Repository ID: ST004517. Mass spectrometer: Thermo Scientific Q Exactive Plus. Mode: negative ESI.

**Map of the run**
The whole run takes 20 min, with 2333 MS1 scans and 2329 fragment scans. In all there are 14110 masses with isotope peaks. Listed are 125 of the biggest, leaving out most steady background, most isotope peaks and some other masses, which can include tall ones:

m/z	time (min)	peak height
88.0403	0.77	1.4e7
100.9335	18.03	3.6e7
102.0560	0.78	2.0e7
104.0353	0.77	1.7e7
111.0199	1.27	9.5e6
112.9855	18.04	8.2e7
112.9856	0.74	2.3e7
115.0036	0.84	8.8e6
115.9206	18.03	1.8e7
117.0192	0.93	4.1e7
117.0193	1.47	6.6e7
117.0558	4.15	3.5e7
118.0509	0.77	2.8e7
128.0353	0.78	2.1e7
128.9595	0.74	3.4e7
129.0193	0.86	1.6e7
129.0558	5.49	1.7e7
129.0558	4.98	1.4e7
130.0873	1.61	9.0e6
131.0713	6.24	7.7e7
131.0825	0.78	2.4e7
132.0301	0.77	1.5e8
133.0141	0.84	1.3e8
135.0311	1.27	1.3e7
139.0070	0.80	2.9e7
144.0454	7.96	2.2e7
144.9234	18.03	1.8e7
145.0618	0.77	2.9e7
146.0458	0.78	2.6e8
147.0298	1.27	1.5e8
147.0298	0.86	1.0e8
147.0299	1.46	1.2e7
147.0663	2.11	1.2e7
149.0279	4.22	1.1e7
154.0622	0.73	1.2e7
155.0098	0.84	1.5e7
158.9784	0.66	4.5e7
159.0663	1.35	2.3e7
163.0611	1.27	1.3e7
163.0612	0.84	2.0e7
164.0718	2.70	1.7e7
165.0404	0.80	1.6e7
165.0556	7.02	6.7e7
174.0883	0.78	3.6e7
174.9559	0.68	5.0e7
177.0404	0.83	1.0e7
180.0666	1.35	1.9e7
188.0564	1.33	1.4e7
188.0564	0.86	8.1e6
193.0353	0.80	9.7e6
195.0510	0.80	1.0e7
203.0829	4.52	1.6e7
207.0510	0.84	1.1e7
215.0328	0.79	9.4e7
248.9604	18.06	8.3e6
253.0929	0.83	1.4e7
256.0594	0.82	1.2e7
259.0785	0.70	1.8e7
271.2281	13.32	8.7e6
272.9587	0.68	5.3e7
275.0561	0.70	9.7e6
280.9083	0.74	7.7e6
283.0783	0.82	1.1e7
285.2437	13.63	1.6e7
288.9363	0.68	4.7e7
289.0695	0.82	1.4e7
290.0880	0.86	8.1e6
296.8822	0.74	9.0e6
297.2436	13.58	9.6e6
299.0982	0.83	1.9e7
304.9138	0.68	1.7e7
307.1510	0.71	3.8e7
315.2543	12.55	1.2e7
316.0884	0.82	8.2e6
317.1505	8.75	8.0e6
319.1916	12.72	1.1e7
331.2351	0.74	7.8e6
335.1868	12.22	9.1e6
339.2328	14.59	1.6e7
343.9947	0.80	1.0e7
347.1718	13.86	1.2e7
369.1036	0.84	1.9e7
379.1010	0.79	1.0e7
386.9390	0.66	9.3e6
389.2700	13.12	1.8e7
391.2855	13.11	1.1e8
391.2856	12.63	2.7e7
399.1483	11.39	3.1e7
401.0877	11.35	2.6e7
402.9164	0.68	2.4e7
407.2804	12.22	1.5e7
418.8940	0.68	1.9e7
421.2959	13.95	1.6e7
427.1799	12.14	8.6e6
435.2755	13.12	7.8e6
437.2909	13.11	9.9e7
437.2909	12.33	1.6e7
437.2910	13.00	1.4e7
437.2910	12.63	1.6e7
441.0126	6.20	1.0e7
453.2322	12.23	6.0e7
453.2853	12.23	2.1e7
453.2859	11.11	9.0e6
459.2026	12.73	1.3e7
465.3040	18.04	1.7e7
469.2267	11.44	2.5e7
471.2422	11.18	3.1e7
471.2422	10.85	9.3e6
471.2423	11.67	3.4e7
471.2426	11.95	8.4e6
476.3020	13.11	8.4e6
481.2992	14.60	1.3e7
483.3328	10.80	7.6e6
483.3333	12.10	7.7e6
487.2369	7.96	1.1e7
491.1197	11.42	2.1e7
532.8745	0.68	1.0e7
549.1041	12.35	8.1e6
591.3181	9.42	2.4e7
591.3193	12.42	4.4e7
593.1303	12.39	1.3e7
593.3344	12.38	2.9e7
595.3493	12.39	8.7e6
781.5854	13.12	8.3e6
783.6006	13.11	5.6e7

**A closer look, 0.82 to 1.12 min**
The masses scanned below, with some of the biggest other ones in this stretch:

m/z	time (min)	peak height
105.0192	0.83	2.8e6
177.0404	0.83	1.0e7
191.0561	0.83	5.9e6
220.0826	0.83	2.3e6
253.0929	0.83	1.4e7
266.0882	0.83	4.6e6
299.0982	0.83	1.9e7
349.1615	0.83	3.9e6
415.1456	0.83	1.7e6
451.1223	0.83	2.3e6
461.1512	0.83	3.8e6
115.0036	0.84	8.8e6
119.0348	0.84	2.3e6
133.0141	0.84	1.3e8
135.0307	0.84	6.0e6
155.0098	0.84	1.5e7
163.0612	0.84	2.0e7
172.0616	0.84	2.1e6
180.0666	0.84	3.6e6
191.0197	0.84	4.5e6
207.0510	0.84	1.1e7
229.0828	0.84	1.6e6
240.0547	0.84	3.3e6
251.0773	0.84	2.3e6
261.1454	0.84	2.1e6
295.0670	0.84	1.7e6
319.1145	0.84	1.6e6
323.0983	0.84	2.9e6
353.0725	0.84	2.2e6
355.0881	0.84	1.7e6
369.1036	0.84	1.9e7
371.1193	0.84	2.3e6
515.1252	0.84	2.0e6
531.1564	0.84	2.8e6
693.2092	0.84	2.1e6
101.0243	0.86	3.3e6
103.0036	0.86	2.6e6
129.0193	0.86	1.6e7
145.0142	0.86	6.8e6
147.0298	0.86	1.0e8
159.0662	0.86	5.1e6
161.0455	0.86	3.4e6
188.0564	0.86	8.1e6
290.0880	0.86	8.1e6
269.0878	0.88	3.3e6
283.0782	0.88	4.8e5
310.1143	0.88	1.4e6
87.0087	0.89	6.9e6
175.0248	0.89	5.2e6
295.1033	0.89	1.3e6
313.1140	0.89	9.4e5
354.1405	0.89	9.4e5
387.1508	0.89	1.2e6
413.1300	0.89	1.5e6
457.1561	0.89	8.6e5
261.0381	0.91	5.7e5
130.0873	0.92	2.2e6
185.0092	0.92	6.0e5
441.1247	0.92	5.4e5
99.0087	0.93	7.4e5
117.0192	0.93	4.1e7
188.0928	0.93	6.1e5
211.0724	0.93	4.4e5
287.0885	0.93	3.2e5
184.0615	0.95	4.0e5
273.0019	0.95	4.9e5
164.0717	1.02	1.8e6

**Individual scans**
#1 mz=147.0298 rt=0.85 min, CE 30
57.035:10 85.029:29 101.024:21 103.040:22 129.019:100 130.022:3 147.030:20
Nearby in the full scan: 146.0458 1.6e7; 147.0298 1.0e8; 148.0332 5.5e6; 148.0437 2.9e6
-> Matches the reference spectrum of 2-Hydroxyglutaric acid. Formula C5H8O5, ion [M-H]-, structure C(=O)(O)CCC(O)C(=O)O. The spectrum does not separate it from 3-Hydroxyglutaric acid (O=C(O)CC(O)CC(=O)O). (Organic acids and derivatives / Hydroxy acids and derivatives).
Peaks: 147.030 precursor; 129.019 C5H5O4- loss of H2O; 103.040 C4H7O3- loss of CO2; 101.024 C4H5O3- loss of CH2O2; 85.029 C4H5O2- loss of CH2O3; 57.035 C3H5O- loss of C2H2O4

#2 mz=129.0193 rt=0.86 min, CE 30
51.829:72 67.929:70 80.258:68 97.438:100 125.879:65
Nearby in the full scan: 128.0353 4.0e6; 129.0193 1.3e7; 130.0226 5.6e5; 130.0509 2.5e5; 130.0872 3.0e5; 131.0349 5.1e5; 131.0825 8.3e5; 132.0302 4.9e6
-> Comes out with scan 1, whose fragments include this mass, so it may be a piece formed before the scan. From this scan alone: Ion formula C5H5O4-; adduct and structure open. This ion alone may not settle the call. Much of the strong signal is not assigned to this ion.

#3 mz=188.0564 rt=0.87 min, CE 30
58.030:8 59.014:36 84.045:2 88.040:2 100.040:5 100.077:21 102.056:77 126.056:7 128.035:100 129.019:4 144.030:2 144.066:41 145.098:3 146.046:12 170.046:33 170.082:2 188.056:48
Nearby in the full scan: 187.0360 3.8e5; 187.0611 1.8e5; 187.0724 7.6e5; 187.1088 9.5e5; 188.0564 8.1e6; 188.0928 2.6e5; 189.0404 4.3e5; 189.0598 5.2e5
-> Neutral formula C7H11NO5 ([M-H]-); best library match N-acetyl-dl-glutamic acid, SMILES CC(=O)NC(CCC(=O)O)C(=O)O. Belongs to Carboxylic acids and derivatives.
Peaks: 188.056 precursor; 170.046 C7H8NO4- loss of H2O; 146.046 C5H8NO4- loss of C2H2O; 144.066 C6H10NO3- loss of CO2; 128.035 C5H6NO3- loss of C2H4O2; 126.056 C6H8NO2- loss of CH2O3; 102.056 C4H8NO2- loss of C3H2O3; 100.077 C5H10NO- loss of C2O4; 100.040 C4H6NO2- loss of C3H4O3; 84.045 C4H6NO- loss of C3H4O4; 59.014 C2H3O2- acetate or sugar cross-ring ion; 58.030 C2H4NO- loss of C5H6O4

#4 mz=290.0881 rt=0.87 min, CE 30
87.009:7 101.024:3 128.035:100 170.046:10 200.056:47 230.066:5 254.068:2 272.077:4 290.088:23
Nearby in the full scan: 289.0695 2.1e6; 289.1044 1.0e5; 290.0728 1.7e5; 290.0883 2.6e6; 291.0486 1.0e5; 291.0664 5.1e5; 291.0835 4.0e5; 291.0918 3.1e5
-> Likely formula C11H17NO8 ([M-H]-, ion C11H16NO8-). (p = 0.99). Likely class: Carboxylic acids and derivatives.
Peaks: 290.088 precursor; 272.077 C11H14NO7- loss of H2O; 230.066 C9H12NO6- loss of C2H4O2; 200.056 C8H10NO5- loss of C3H6O3; 170.046 C7H8NO4- loss of C4H8O4; 128.035 C5H6NO3- loss of C6H10O5; 87.009 C3H3O3-

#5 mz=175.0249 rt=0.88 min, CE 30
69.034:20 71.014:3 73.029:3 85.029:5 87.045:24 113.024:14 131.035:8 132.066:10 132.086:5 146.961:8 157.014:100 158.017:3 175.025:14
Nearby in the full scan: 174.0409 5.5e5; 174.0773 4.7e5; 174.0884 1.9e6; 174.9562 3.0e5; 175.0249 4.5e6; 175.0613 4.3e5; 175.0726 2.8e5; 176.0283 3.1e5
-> Tricarballylic acid, C6H8O6, [M-H]-, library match (level 2). SMILES O=C(O)CC(CC(=O)O)C(=O)O. Class: Organic acids and derivatives > Carboxylic acids and derivatives.
Peaks: 175.025 precursor; 157.014 C6H5O5- loss of H2O; 131.035 C5H7O4- loss of CO2; 113.024 C5H5O3- loss of CH2O3; 87.045 C4H7O2- loss of C2O4; 85.029 C4H5O2- loss of C2H2O4; 71.014 C3H3O2- loss of C3H4O4; 69.034 C4H5O- loss of C2H2O5

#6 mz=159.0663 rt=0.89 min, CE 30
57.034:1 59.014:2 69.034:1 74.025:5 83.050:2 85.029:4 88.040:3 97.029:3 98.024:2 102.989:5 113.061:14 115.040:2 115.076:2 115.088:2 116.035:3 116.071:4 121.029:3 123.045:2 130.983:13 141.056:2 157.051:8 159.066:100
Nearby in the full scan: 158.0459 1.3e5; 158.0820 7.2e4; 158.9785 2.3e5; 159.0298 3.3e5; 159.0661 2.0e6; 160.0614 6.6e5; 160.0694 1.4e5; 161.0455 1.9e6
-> Ion formula C7H11O4-; adduct and structure open.

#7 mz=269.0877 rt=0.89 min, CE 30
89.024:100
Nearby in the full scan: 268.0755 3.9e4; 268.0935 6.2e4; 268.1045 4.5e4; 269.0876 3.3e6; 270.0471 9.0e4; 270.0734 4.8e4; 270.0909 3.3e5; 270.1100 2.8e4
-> Ion formula C9H17O9-; adduct and structure open. (p = 0.99).
Peaks: 89.024 C3H5O3- loss of C6H12O6

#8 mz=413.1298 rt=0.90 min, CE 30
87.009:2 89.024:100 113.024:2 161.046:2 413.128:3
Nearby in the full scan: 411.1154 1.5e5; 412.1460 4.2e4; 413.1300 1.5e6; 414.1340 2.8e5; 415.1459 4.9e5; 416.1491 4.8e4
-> Ion formula C15H25O13-; adduct and structure open. (p = 1.00). Likely class: Organooxygen compounds.
Peaks: 413.128 precursor; 89.024 C3H5O3-

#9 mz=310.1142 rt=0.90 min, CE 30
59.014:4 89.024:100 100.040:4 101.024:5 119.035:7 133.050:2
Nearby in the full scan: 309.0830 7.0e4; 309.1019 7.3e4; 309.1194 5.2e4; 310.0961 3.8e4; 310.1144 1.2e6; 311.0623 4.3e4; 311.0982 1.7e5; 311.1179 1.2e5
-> Best ion formula, uncertain: C11H20NO9-. (p = 0.70).
Peaks: 119.035 C4H7O4- loss of C7H13NO5; 101.024 C4H5O3-; 89.024 C3H5O3-; 59.014 C2H3O2-

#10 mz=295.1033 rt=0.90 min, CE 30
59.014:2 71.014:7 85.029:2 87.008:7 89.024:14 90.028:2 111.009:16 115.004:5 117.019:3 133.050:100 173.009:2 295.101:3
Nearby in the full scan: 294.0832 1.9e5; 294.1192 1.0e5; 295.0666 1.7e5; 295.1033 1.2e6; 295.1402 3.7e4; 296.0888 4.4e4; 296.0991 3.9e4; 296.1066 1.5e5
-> Likely formula C11H20O9 ([M-H]-, ion C11H19O9-). (p = 0.79).
Candidates for C11H20O9 [M-H]-, with the chance of each: 34% O=C(O)C(O)CCCOC1OC(CO)C(O)C(O)C1O; 12% OCC1OC(OC2COCC(O)C2O)C(O)C(O)C1O; 6% OCC1OC(OC2C(O)C(O)C2CO)C(O)C(O)C1O; 48% none of these
Peaks: 295.101 precursor; 133.050 C5H9O4- loss of C6H10O5; 115.004 C4H3O4- loss of C7H16O5; 111.009 C5H3O3-; 89.024 C3H5O3-; 87.008 C3H3O3-; 71.014 C3H3O2-

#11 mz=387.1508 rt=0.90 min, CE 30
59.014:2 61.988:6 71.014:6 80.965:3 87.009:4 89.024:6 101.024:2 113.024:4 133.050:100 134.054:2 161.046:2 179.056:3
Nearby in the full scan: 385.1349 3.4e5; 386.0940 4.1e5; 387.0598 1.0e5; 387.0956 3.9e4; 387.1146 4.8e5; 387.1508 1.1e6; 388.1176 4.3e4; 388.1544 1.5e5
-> Best ion formula, uncertain: C14H27O12-. (p = 0.68).
Peaks: 133.050 C5H9O4-; 89.024 C3H5O3-; 71.014 C3H3O2-

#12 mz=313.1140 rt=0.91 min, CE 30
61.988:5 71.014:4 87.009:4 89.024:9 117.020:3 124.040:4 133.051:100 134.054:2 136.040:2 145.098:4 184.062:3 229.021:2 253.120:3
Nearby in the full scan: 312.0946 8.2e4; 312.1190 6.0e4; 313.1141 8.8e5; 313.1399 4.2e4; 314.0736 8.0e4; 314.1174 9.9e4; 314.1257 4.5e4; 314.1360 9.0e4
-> Best ion formula, uncertain: C11H21O10-. (p = 0.81).
Peaks: 133.051 C5H9O4- loss of C6H12O6; 89.024 C3H5O3-

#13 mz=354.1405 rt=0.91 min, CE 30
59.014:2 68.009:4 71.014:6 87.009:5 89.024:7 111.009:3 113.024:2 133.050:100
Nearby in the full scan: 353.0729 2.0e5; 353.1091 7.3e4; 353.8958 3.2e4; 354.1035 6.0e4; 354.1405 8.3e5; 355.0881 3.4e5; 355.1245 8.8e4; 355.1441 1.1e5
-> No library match. No formula scored well.

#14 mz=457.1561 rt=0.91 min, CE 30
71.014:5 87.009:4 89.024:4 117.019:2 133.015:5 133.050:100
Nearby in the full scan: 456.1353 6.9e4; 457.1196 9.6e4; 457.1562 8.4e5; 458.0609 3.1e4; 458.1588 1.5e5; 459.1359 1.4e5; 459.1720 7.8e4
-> Best ion formula, uncertain: C17H29O14-. (p = 0.74).
Peaks: 133.050 C5H9O4-; 133.015 C4H5O5-; 71.014 C3H3O2-

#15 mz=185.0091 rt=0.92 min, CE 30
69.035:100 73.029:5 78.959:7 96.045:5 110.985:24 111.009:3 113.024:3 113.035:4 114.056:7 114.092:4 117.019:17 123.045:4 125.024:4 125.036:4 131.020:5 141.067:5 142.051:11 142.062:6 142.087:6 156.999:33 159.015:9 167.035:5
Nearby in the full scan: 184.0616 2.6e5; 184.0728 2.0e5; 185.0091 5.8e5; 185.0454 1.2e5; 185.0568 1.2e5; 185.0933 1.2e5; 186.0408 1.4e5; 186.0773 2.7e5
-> Likely formula C7H6O6 ([M-H]-, ion C7H5O6-). (p = 0.82).
Peaks: 69.035 C4H5O- loss of C3O5

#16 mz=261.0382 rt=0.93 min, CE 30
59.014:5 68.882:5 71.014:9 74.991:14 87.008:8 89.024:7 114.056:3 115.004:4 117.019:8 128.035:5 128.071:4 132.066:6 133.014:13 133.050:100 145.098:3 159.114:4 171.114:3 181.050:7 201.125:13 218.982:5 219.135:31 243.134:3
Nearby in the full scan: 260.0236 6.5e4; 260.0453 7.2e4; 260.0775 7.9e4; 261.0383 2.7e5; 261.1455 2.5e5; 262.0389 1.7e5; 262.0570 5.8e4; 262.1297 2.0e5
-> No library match. No formula scored well. The spectrum may be mixed.

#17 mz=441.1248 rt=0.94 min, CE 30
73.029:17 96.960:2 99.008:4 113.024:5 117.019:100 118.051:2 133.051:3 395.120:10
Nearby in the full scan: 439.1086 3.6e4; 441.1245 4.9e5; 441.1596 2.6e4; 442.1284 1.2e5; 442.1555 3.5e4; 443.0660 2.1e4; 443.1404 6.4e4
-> Ion formula C16H25O14-; adduct and structure open. (p = 0.98).
Peaks: 395.120 C15H23O12- loss of CH2O2; 117.019 C4H5O4-; 113.024 C5H5O3-; 73.029 C3H5O2-

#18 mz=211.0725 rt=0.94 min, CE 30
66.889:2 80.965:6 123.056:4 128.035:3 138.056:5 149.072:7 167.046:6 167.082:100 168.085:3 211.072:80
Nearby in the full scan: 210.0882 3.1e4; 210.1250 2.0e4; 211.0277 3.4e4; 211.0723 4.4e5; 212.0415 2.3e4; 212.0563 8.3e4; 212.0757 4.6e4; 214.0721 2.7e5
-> Ion formula C9H11N2O4-; adduct and structure open. (p = 1.00).
Peaks: 211.072 precursor; 167.082 C8H11N2O2- loss of CO2; 167.046 C7H7N2O3- loss of C2H4O; 149.072 C8H9N2O- loss of CH2O3; 138.056 C7H8NO2- loss of C2H3NO2

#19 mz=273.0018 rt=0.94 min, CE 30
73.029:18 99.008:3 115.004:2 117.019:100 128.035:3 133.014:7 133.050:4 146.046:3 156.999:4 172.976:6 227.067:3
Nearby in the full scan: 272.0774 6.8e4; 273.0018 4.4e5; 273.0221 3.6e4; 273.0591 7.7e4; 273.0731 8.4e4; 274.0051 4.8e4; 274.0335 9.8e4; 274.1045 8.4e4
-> Best formula C6H11O10P as [M-H]-; not identified further.
Peaks: 133.014 C4H5O5- loss of C2H5O5P; 117.019 C4H5O4- loss of C2H5O6P; 73.029 C3H5O2- loss of C3H5O8P

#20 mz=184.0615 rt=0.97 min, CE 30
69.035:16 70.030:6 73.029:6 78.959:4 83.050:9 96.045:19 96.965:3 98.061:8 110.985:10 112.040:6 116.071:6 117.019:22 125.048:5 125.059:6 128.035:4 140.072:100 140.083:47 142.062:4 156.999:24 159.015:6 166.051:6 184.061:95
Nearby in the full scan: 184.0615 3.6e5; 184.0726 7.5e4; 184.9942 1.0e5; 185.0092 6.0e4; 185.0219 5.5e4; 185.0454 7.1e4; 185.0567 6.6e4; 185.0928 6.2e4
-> Ion formula C8H10NO4-; adduct and structure open. (p = 1.00).
Peaks: 184.061 precursor; 166.051 C8H8NO3- loss of H2O; 140.072 C7H10NO2- loss of CO2; 128.035 C5H6NO3- loss of C3H4O; 117.019 C4H5O4- loss of C4H5N; 112.040 C5H6NO2- loss of C3H4O2; 98.061 C5H8NO- loss of C3H2O3; 96.045 C5H6NO- loss of C3H4O3; 83.050 C5H7O- loss of C3H3NO3; 73.029 C3H5O2- loss of C5H5NO2; 70.030 C3H4NO- loss of C5H6O3; 69.035 C4H5O- loss of C4H5NO3

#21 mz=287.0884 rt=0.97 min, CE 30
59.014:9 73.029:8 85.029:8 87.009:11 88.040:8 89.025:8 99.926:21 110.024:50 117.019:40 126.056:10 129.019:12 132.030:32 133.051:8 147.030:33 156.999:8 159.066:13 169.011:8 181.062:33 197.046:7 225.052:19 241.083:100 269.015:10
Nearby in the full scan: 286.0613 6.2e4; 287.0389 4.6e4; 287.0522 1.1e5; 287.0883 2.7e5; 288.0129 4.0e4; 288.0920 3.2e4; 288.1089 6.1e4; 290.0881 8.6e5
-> Ion formula C11H15N2O7-; adduct and structure open. (p = 1.00).
Peaks: 241.083 C10H13N2O5- loss of CH2O2; 225.052 C9H9N2O5- loss of C2H6O2; 197.046 C9H9O5- loss of C2H6N2O2; 181.062 C8H9N2O3- loss of C3H6O4; 159.066 C7H11O4- loss of C4H4N2O3; 147.030 C5H7O5- loss of C6H8N2O2; 133.051 C5H9O4- loss of C6H6N2O3; 132.030 C4H6NO4- loss of C7H9NO3; 129.019 C5H5O4- loss of C6H10N2O3; 126.056 C6H8NO2- loss of C5H7NO5; 117.019 C4H5O4- loss of C7H10N2O3; 110.024 C5H4NO2- loss of C6H11NO5; 89.025 C3H5O3- loss of C8H10N2O4; 88.040 C3H6NO2- loss of C8H9NO5; 87.009 C3H3O3-; 85.029 C4H5O2-; 73.029 C3H5O2-; 59.014 C2H3O2-

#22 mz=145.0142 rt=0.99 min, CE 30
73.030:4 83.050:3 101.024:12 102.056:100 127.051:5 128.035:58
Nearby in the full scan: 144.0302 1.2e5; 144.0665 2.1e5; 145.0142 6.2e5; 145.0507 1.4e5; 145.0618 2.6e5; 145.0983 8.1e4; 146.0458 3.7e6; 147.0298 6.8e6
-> Ion formula C5H5O5-; adduct and structure open. Much of the strong signal is not assigned to this ion.

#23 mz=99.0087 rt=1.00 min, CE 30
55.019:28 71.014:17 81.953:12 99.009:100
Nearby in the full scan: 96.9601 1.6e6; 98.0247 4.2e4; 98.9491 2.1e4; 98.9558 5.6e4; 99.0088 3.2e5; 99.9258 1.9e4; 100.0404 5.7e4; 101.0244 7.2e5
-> Likely formula C4H4O3 ([M-H]-, ion C4H3O3-). (p = 0.95).
Candidates for C4H4O3 [M-H]-, with the chance of each: 48% Succinic anhydride, O=C1CCC(=O)O1; 13% Vinylglyoxylate, C=CC(=O)C(=O)O; 4% 4-oxobut-3-enoic acid, O=C=CCC(=O)O; 35% none of these
Peaks: 99.009 precursor; 71.014 C3H3O2- loss of CO; 55.019 C3H3O- loss of CO2

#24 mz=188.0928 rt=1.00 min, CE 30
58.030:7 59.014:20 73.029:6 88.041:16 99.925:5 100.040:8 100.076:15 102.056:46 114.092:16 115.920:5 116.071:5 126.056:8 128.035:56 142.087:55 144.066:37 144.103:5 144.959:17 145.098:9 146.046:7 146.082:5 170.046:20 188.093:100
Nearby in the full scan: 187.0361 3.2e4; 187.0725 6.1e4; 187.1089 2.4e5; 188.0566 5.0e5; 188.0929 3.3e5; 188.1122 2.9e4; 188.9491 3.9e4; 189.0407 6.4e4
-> Ion formula C8H14NO4-; adduct and structure open. (p = 1.00).
Peaks: 188.093 precursor; 146.082 C6H12NO3- loss of C2H2O; 146.046 C5H8NO4- loss of C3H6; 144.103 C7H14NO2- loss of CO2; 144.066 C6H10NO3- loss of C2H4O; 142.087 C7H12NO2- loss of CH2O2; 128.035 C5H6NO3- loss of C3H8O; 126.056 C6H8NO2- loss of C2H6O2; 116.071 C5H10NO2- loss of C3H4O2; 114.092 C6H12NO- loss of C2H2O3; 102.056 C4H8NO2- loss of C4H6O2; 100.076 C5H10NO- loss of C3H4O3; 100.040 C4H6NO2- loss of C4H8O2; 88.041 C3H6NO2- loss of C5H8O2; 73.029 C3H5O2- loss of C5H9NO2; 59.014 C2H3O2- loss of C6H11NO2; 58.030 C2H4NO- loss of C6H10O3

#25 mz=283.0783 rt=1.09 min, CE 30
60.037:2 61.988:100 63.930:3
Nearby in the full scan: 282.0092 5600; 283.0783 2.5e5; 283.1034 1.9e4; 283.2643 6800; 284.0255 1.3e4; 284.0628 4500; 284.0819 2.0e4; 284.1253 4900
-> Best ion formula, uncertain: C8H15N2O9-. A better scan would help confirm this. (p = 0.70)

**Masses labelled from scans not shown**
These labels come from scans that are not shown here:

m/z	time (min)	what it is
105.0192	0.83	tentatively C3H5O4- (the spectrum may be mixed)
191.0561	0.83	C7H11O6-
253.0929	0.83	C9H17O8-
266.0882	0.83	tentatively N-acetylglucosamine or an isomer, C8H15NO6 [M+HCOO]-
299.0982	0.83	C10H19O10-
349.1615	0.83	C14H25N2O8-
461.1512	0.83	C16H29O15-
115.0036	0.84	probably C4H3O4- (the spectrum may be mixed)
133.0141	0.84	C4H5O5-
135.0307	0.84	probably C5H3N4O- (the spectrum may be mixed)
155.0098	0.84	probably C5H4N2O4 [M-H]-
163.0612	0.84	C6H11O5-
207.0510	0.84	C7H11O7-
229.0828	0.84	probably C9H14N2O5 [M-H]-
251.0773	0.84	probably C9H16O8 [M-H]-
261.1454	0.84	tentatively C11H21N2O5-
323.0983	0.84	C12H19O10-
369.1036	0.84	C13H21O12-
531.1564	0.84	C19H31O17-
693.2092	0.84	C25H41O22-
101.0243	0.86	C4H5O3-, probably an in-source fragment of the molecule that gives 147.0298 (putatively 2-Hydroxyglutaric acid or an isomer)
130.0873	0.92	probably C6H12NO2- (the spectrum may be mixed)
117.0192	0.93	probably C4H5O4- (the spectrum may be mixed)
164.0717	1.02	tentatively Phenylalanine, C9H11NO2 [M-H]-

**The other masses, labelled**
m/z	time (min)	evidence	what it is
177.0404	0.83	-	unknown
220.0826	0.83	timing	probably [M-H]- of the molecule that gives 266.0882 (tentatively N-acetylglucosamine or an isomer)
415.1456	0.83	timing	probably [M-H]- of the molecule that gives 461.1512 (C15H28O13)
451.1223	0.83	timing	probably [M+Cl]- of the molecule that gives 461.1512 (C15H28O13)
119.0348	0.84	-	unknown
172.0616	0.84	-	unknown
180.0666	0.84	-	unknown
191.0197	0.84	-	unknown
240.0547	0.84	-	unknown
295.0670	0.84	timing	probably [2M-H]- of the molecule that gives 147.0298 (putatively 2-Hydroxyglutaric acid or an isomer)
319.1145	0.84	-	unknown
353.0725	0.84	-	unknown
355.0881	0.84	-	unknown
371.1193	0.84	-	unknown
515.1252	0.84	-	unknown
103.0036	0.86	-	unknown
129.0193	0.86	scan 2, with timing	C5H5O4-, probably an in-source fragment of the molecule that gives 147.0298 (putatively 2-Hydroxyglutaric acid or an isomer)
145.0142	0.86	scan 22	probably C5H5O5- (the spectrum may be mixed)
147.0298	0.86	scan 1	putatively 2-Hydroxyglutaric acid or an isomer, C5H8O5 [M-H]-
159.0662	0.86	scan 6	probably C7H11O4-
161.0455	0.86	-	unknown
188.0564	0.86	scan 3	putatively N-acetyl-dl-glutamic acid, C7H11NO5 [M-H]-
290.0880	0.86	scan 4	probably C11H17NO8 [M-H]-
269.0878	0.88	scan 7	C9H17O9-
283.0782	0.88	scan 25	tentatively C8H15N2O9-
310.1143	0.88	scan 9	tentatively C11H20NO9-
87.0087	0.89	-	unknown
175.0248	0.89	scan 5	putatively Tricarballylic acid, C6H8O6 [M-H]-
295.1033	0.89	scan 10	probably C11H20O9 [M-H]-
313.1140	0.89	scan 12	tentatively C11H21O10-
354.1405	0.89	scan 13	unknown
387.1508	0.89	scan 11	tentatively C14H27O12-
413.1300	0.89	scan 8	C15H25O13-
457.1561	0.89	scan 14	tentatively C17H29O14-
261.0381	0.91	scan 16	unknown
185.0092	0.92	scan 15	probably C7H6O6 [M-H]-
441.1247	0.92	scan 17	C16H25O14-
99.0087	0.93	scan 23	probably C4H4O3 [M-H]-
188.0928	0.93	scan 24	C8H14NO4-
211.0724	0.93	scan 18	C9H11N2O4-
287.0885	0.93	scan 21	C11H15N2O7-
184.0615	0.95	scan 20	C8H10NO4-
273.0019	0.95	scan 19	probably C6H11O10P [M-H]-

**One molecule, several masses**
- At 0.83 min, 2 masses probably come from one molecule, tentatively N-acetylglucosamine or an isomer (C8H15NO6): 266.0882 [M+HCOO]- and 220.0826 [M-H]-.
- At 0.83 min, 3 masses probably come from one molecule, C15H28O13: 461.1512 [M+HCOO]-, 415.1456 [M-H]- and 451.1223 [M+Cl]-.
- At 0.86 min, 4 masses probably come from one molecule, putatively 2-Hydroxyglutaric acid or an isomer (C5H8O5): 147.0298 [M-H]-, 295.0670 [2M-H]-, 101.0243 fragment and 129.0193 fragment.